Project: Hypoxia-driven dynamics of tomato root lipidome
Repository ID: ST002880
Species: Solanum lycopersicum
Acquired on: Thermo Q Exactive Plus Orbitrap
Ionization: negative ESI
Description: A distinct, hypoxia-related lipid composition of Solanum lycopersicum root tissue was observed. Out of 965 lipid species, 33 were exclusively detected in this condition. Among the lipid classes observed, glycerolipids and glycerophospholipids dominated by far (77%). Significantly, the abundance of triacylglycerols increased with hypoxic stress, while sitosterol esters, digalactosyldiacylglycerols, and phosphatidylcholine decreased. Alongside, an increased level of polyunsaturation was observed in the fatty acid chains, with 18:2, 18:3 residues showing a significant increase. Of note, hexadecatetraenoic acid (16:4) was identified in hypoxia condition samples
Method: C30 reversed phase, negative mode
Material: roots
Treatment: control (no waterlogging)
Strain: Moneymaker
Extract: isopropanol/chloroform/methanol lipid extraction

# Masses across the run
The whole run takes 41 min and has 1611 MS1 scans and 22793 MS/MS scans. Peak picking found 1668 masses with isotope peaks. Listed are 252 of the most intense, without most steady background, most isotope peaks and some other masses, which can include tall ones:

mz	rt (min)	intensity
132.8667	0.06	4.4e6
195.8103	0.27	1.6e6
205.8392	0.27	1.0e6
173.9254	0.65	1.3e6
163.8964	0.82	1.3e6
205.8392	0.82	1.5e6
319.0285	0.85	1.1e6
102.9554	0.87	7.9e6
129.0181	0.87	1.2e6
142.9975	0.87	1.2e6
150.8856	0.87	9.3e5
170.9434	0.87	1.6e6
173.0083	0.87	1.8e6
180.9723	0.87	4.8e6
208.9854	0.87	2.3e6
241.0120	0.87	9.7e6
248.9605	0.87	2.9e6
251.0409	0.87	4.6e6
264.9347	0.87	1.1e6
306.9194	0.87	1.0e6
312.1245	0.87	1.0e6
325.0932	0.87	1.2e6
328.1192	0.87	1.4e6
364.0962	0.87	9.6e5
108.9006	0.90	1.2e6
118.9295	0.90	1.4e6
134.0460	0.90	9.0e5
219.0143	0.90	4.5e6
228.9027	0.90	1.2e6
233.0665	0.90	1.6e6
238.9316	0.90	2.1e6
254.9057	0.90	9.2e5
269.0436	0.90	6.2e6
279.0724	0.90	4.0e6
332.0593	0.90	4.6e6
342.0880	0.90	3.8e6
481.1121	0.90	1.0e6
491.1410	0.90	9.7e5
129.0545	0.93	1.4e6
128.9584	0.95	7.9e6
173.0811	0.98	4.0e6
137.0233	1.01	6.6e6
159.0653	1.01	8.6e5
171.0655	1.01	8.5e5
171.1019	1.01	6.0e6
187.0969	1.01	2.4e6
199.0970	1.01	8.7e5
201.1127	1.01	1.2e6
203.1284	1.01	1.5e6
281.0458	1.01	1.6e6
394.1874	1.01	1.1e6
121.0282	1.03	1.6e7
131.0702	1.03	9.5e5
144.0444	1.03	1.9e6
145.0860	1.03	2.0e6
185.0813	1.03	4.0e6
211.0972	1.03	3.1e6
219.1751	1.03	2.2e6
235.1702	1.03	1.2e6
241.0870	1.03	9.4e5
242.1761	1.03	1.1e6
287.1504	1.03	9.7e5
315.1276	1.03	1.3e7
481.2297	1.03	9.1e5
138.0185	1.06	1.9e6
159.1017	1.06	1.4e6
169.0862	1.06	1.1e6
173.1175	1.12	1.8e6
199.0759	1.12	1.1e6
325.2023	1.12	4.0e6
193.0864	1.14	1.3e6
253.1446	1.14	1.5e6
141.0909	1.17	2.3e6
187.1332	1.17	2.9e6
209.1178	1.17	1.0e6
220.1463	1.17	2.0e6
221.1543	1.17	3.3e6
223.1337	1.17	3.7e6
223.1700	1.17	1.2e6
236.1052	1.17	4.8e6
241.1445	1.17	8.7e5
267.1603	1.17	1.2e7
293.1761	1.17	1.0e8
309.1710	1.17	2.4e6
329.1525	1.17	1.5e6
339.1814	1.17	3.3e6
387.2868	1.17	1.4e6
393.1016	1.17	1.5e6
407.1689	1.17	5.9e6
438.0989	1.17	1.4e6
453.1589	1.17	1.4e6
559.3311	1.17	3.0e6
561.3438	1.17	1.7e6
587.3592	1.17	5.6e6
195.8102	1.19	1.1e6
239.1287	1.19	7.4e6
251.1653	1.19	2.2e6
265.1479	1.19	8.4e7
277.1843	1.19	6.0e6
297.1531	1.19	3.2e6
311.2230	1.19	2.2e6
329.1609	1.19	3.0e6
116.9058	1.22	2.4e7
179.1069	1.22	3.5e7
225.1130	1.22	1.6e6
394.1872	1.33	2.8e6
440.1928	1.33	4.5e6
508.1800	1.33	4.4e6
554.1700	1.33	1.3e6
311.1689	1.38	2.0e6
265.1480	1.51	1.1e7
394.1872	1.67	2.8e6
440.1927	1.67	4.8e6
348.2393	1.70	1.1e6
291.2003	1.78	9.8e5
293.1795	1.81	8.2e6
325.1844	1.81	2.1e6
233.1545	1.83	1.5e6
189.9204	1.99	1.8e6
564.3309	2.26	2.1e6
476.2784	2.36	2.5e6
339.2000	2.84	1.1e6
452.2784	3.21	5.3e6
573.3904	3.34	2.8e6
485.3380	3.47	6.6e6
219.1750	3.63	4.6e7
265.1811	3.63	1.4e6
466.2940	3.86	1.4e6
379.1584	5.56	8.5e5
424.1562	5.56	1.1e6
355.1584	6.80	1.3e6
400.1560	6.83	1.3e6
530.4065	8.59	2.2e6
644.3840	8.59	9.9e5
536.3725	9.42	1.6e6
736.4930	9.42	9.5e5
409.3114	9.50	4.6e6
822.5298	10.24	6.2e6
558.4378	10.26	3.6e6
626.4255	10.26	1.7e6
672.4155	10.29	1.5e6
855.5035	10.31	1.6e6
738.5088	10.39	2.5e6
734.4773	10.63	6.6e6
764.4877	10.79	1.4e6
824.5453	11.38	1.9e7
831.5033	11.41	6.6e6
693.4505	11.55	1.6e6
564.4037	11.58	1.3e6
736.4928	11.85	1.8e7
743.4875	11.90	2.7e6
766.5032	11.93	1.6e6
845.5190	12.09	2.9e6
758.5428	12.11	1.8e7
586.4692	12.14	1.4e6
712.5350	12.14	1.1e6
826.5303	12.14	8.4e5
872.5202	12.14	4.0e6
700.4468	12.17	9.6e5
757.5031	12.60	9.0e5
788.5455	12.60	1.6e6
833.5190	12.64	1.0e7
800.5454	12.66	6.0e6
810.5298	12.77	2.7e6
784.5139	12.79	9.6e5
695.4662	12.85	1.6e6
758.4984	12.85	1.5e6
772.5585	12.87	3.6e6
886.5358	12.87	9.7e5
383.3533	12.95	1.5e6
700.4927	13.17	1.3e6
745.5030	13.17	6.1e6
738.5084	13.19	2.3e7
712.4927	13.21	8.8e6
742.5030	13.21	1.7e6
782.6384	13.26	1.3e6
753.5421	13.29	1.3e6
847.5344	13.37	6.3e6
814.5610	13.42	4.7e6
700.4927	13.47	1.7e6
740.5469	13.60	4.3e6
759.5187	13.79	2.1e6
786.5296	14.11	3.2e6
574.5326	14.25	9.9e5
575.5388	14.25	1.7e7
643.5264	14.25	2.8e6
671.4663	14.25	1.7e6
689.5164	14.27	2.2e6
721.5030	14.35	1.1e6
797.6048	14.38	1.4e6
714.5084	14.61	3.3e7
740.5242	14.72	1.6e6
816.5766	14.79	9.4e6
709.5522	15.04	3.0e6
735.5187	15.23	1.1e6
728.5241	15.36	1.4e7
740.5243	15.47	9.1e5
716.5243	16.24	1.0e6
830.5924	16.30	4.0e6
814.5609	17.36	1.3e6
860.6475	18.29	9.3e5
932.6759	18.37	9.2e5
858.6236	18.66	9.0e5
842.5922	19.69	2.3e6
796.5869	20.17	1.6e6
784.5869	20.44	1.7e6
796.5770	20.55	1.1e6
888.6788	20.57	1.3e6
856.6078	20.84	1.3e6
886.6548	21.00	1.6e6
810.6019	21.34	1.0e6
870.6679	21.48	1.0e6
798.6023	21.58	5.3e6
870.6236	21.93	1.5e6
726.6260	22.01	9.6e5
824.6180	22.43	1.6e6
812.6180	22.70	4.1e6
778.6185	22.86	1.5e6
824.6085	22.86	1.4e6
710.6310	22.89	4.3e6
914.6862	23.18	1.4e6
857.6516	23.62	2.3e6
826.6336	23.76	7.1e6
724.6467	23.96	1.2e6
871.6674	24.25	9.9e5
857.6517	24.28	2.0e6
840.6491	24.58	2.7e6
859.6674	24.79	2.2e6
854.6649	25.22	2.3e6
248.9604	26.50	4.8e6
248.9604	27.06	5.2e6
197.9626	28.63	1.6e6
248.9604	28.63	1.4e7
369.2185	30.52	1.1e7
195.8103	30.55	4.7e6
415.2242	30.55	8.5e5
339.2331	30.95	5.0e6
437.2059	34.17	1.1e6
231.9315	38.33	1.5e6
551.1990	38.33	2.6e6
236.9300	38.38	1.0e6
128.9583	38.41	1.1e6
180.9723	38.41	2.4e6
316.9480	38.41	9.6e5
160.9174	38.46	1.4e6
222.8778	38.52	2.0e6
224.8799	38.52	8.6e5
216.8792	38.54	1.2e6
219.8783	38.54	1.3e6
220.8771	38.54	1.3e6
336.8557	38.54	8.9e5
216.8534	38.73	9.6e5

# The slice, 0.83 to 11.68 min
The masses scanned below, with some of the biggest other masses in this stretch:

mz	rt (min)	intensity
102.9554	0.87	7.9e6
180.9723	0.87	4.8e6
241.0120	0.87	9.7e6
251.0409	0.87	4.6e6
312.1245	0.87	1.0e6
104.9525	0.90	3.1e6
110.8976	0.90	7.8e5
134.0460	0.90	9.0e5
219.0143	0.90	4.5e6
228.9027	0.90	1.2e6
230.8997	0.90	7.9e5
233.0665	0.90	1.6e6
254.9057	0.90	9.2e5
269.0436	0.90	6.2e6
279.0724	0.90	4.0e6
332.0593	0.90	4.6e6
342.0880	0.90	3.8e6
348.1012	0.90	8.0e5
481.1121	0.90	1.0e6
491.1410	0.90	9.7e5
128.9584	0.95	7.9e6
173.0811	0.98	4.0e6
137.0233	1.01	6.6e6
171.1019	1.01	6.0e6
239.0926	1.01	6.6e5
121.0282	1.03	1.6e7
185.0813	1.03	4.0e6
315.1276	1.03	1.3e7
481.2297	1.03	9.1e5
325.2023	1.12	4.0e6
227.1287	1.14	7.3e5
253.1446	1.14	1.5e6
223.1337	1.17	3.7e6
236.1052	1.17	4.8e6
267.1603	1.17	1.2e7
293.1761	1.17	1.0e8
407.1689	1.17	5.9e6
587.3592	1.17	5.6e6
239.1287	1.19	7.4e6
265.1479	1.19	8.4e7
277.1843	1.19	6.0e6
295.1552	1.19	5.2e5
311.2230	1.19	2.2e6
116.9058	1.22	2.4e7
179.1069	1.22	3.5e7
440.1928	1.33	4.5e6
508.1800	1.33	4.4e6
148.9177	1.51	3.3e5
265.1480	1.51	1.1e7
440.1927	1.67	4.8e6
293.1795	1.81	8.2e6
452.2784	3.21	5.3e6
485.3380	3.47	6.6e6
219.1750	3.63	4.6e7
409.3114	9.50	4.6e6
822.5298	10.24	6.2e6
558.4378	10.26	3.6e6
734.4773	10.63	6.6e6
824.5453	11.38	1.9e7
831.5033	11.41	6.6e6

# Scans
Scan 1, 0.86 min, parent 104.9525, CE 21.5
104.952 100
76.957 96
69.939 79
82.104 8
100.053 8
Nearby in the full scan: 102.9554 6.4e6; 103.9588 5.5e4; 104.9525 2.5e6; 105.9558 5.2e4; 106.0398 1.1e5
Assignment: Likely inorganic or metal-containing ion.

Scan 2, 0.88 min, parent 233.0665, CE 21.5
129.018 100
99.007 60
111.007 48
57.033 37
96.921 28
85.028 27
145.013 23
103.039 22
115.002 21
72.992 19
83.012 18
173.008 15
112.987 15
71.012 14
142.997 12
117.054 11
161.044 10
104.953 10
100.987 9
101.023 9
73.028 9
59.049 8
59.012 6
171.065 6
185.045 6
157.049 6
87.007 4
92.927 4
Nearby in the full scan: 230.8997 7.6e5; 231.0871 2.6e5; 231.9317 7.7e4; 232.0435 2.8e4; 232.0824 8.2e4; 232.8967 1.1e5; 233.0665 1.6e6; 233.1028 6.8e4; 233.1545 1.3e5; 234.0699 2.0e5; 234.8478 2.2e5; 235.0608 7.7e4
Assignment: Ion C9H13O7-, likely [M-H]- of C9H14O7; structure open.

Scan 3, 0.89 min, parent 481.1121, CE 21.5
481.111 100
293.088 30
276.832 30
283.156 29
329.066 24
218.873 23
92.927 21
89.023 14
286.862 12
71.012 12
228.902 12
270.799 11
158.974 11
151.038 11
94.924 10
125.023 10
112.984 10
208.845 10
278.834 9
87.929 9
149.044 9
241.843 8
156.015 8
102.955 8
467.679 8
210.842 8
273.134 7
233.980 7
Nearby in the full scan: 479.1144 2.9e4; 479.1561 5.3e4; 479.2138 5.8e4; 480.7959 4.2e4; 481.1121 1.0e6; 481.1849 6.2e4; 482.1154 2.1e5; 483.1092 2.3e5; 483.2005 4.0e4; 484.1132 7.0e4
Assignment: Best ion formula, uncertain: C19H26ClO12-. This scan alone may not settle the call.

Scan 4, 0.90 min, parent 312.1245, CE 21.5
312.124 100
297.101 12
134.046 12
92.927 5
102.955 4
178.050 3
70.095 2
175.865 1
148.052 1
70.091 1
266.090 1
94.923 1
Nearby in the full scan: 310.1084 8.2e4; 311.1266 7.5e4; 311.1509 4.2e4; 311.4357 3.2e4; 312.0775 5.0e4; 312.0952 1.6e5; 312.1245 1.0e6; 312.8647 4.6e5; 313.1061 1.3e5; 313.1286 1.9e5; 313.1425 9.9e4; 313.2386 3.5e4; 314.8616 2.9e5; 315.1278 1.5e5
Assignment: Tentatively feruloyltyramine, COc1cc(C=CC(=O)NCCc2ccc(O)cc2)ccc1O or a related isomer (C18H19NO4, [M-H]-). This scan alone may not settle the call.
Possible structures for C18H19NO4 [M-H]- (probability): 0.19 feruloyltyramine, COc1cc(C=CC(=O)NCCc2ccc(O)cc2)ccc1O | 0.14 N-Caffeoyl O-methyltyramine, COc1ccc(CCNC(=O)C=Cc2ccc(O)c(O)c2)cc1 | 0.05 COc1ccc(C=CC(=O)NCCc2ccc(O)cc2)cc1O | 0.62 something else
Annotated peaks: 312.124 precursor | 297.101 C17H15NO4-• | 178.050 C9H8NO3- | 134.046 C4H8NO4-

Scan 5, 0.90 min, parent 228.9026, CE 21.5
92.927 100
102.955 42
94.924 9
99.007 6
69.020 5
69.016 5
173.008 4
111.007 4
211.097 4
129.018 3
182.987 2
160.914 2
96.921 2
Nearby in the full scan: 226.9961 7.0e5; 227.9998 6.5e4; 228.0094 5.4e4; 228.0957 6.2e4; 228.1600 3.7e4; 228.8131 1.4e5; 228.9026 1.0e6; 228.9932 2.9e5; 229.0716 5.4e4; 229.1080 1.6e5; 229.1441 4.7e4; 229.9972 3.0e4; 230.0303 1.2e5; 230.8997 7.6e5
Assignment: Likely inorganic or metal-containing ion.

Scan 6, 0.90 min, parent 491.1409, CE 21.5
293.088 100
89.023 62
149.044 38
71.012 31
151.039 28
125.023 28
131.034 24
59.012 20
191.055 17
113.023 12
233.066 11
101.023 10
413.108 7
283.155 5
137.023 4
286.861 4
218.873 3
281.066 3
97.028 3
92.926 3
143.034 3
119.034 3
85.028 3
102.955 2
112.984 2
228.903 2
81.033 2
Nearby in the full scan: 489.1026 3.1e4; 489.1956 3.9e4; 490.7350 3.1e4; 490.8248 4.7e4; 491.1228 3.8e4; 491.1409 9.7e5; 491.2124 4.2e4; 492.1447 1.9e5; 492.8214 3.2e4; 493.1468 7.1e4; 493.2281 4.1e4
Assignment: C19H26O12, seen as [M+HCOO]-. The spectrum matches Gaultherin, COC(=O)c1ccccc1OC1OC(COC2OCC(O)C(O)C2O)C(O)C(O)C1O (MSI level 2). No standard was run, so an isomer is possible. Compound class: Organooxygen compounds.
Annotated peaks: 413.108 C18H21O11- | 293.088 C11H17O9- | 281.066 C13H13O7- | 233.066 C9H13O7- | 191.055 C7H11O6-

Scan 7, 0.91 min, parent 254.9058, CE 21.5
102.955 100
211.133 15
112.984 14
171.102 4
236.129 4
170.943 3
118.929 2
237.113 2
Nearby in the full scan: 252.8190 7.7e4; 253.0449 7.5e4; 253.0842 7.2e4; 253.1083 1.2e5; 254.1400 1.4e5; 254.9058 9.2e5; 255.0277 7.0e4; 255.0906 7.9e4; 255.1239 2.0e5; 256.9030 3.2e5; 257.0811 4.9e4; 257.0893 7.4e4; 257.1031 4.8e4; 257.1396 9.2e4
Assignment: Likely inorganic or metal-containing ion.

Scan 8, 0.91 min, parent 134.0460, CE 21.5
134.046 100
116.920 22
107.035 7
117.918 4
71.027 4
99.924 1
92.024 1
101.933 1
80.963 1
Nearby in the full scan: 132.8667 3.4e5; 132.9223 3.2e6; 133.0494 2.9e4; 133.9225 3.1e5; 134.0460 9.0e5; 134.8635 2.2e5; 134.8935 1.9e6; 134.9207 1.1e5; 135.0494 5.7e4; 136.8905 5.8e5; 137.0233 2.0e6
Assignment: Best ion formula, uncertain: C4H8NO4-. This scan alone may not settle the call.

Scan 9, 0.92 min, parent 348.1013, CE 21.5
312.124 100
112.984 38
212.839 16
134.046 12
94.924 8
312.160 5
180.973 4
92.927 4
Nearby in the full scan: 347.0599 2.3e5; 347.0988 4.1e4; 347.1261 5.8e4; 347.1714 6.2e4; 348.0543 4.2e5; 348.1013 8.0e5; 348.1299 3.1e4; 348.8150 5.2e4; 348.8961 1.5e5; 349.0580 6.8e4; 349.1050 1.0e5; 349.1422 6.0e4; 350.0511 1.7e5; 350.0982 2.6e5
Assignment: Appears at about the same time as scan 4, and the two masses fit one molecule, C18H19NO4, as [M-H]- there and [M+Cl]- here. That would make the ion C18H19ClNO4-.
Annotated peaks: 312.124 C18H18NO4- | 134.046 C4H8NO4-

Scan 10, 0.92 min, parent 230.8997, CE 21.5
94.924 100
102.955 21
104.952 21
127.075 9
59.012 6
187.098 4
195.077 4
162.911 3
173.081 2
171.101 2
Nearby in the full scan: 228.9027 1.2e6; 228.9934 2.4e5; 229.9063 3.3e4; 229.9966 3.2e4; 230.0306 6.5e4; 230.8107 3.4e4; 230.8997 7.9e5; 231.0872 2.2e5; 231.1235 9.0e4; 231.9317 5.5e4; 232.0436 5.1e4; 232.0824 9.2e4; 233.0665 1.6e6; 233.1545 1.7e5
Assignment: Likely inorganic or metal-containing ion.

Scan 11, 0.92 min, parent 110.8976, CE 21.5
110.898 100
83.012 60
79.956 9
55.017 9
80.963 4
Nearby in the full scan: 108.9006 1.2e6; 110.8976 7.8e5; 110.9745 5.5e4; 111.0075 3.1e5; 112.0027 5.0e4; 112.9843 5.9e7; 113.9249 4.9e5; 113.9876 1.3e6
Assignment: Likely inorganic or metal-containing ion. This scan alone may not settle the call.

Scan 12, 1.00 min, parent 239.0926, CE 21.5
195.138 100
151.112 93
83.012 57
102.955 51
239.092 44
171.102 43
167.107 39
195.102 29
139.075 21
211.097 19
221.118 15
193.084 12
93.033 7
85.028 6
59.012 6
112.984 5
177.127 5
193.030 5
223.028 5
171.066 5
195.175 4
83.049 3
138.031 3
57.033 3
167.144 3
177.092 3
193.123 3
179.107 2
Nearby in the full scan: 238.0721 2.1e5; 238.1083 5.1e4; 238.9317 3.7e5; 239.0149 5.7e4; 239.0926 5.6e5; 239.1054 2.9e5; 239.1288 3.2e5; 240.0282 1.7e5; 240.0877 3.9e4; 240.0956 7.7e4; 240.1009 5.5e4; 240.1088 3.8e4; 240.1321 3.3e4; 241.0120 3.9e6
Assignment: Best ion formula, uncertain: C12H15O5-. The spectrum may be mixed.

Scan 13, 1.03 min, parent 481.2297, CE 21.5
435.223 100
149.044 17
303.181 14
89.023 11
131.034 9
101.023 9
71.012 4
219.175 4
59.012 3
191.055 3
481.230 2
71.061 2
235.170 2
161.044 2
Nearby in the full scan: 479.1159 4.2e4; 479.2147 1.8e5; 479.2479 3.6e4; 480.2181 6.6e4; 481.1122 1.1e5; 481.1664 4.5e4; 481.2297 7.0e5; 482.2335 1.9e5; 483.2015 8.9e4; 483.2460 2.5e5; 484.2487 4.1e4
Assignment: Composition C21H37O12-; not identified further. Class: Fatty Acyls.
Annotated peaks: 481.230 precursor | 435.223 C20H35O10- | 303.181 C15H27O6-

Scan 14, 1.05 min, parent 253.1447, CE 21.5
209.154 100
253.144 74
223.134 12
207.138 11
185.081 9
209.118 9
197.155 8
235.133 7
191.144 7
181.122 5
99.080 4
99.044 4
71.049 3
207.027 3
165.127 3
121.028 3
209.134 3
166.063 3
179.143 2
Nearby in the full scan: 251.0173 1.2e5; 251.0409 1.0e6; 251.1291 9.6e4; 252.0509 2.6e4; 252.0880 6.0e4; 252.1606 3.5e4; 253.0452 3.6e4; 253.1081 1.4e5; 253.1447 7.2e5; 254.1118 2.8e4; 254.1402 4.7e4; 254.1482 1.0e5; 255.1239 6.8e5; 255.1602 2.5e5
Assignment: Composition C14H21O4-; not identified further.
Annotated peaks: 253.144 precursor | 223.134 C13H19O3- | 209.154 C13H21O2- | 209.118 C12H17O3- | 197.155 C12H21O2- | 191.144 C13H19O- | 185.081 C9H13O4-

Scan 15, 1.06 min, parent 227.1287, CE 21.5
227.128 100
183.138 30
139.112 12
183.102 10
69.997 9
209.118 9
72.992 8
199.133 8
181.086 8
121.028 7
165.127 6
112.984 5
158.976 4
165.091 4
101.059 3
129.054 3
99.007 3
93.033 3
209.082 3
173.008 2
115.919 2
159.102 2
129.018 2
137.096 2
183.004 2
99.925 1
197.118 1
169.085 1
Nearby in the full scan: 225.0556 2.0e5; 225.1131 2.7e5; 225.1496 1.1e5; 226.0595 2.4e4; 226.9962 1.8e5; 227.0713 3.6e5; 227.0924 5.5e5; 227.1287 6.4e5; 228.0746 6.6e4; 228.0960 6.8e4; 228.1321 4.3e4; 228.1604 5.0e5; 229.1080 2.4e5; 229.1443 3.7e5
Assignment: Ion C12H19O4-, likely [M-H]- of C12H20O4; structure open.
Annotated peaks: 227.128 precursor | 209.118 C12H17O3- | 199.133 C11H19O3- | 197.118 C11H17O3- | 183.138 C11H19O2- | 183.102 C10H15O3- | 165.091 C10H13O2-

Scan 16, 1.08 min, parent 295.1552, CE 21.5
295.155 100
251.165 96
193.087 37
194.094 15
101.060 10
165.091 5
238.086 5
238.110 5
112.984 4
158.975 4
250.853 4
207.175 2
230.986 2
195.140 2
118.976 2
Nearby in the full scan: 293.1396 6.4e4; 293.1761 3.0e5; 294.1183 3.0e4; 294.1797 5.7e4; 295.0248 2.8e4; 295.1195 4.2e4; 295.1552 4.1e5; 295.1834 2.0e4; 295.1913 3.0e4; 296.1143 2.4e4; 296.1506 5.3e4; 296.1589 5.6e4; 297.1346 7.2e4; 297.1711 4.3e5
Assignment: Best ion formula, uncertain: C16H23O5-. Another ion of the same compound would help confirm this.
Annotated peaks: 295.155 precursor | 251.165 C15H23O3- | 193.087 C11H13O3-

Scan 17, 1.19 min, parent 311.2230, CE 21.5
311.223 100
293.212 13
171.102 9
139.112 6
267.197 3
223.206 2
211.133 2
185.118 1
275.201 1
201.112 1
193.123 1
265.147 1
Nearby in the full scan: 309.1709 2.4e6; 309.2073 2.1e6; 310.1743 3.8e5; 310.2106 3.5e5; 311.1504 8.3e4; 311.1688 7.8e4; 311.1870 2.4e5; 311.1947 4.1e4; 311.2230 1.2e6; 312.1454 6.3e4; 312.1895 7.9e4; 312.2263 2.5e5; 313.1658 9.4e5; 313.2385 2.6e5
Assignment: Composition C18H31O4-; not identified further. Class: Fatty Acyls.
Annotated peaks: 311.223 precursor | 293.212 C18H29O3- | 275.201 C18H27O2- | 267.197 C16H27O3- | 223.206 C15H27O- | 211.133 C12H19O3- | 201.112 C10H17O4- | 193.123 C12H17O2- | 185.118 C10H17O3- | 171.102 C9H15O3-

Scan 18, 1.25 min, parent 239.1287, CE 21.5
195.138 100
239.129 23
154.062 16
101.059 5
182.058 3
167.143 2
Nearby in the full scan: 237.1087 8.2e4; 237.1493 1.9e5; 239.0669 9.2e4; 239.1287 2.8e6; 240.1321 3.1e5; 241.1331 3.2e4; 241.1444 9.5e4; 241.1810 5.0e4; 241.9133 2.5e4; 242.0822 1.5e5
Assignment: Ion C13H19O4-, likely [M-H]- of C13H20O4; structure open.
Possible structures for C13H20O4 [M-H]- (probability): 0.07 CC(C)CC(=O)C1=C(O)C(CC(C)C)OC1=O | 0.07 CC(C)(C)C(=O)C1(O)OC(=O)C=C1C(C)(C)C (in silico) | 0.86 something else
Annotated peaks: 239.129 precursor | 195.138 C12H19O2-

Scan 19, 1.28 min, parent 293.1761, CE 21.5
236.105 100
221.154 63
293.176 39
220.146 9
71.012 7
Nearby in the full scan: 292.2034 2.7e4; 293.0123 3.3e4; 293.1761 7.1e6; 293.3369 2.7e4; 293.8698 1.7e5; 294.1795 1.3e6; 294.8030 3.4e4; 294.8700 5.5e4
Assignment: Composition C17H25O4-; not identified further.
Annotated peaks: 293.176 precursor | 236.105 C13H16O4-• | 221.154 C14H21O2-

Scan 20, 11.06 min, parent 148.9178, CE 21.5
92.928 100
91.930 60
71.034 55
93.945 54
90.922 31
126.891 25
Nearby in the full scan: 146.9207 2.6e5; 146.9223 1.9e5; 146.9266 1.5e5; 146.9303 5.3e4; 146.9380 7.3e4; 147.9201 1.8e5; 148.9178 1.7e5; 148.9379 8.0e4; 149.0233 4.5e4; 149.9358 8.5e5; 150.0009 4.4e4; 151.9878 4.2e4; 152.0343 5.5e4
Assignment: Likely inorganic or metal-containing ion.

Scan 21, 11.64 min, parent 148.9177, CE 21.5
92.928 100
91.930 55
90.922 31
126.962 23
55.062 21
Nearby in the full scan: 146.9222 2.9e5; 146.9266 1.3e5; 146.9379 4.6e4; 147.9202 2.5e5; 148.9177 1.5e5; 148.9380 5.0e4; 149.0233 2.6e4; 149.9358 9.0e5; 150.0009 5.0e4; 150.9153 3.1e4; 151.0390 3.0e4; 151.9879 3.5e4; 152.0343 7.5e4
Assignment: Likely inorganic or metal-containing ion.

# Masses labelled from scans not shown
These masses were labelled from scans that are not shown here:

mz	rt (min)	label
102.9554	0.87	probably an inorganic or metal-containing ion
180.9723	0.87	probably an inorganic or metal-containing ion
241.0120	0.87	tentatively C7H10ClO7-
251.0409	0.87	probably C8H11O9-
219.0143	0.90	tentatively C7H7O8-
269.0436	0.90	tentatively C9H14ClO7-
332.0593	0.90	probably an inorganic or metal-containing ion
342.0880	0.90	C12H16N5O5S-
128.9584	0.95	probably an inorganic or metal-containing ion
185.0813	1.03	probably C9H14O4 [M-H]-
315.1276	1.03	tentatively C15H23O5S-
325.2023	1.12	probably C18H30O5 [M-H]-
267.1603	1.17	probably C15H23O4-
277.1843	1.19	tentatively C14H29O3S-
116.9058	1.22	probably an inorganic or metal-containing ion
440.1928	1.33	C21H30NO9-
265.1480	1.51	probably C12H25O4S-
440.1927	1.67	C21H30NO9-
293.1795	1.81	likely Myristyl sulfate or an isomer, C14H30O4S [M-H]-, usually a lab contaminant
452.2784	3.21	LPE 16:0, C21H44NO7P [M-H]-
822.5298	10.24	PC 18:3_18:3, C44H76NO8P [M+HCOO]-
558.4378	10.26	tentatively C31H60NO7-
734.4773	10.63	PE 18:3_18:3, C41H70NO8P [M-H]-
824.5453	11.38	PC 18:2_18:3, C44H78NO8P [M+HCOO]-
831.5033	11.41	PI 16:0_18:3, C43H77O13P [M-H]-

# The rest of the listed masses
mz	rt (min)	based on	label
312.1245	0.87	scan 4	tentatively feruloyltyramine or an isomer, C18H19NO4 [M-H]-
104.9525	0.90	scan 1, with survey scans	probably an isotope peak of 102.9554
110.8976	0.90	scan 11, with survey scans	probably an isotope peak of 108.9006
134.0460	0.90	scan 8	tentatively C4H8NO4-
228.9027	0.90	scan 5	probably an inorganic or metal-containing ion
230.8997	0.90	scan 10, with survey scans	probably an isotope peak of 228.9027
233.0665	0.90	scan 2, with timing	C9H13O7-, probably an in-source fragment of the molecule that gives 491.1410 (putatively Gaultherin or an isomer)
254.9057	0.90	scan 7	probably an inorganic or metal-containing ion
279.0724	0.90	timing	probably [M+HCOO]- of the molecule that gives 269.0436 (tentatively C9H14O7)
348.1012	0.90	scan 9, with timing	probably [M+Cl]- of the molecule that gives 312.1245 (tentatively feruloyltyramine or an isomer)
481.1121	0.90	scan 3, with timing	probably [M+Cl]- of the molecule that gives 491.1410 (putatively Gaultherin or an isomer)
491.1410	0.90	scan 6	putatively Gaultherin or an isomer, C19H26O12 [M+HCOO]-
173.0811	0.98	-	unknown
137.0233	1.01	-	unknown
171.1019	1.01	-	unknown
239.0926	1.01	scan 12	tentatively C12H15O5- (the spectrum may be mixed)
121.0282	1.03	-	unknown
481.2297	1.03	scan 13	C21H37O12-
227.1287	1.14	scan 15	probably C12H20O4 [M-H]-
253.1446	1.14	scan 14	C14H21O4-
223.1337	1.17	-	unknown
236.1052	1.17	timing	probably an in-source fragment of the molecule that gives 293.1761 (C17H26O4)
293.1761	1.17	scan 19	C17H25O4-, which with 407.1689, 587.3592 and 236.1052 fits [M-H]- of C17H26O4
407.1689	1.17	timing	probably [M+CF3COO]- of the molecule that gives 293.1761 (C17H26O4)
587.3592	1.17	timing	probably [2M-H]- of the molecule that gives 293.1761 (C17H26O4)
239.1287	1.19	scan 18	probably C13H20O4 [M-H]-
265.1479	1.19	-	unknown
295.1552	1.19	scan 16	tentatively C16H23O5-
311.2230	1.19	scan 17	C18H31O4-
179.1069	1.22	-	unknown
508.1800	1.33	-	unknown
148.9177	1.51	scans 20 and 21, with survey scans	probably an isotope peak of 146.9207
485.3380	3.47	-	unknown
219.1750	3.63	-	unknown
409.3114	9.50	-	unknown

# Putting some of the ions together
- At 0.87 min, 2 masses probably come from one molecule, tentatively feruloyltyramine or an isomer (C18H19NO4): 312.1245 [M-H]- and 348.1012 [M+Cl]-.
- At 0.90 min, 3 masses probably come from one molecule, putatively Gaultherin or an isomer (C19H26O12): 491.1410 [M+HCOO]-, 481.1121 [M+Cl]- and 233.0665 fragment.
- At 0.90 min, 2 masses probably come from one molecule, C9H14O7: 269.0436 [M+Cl]- and 279.0724 [M+HCOO]-.
- At 1.17 min, 4 masses probably come from one molecule, C17H26O4: 293.1761 [M-H]-, 407.1689 [M+CF3COO]-, 587.3592 [2M-H]- and 236.1052 fragment.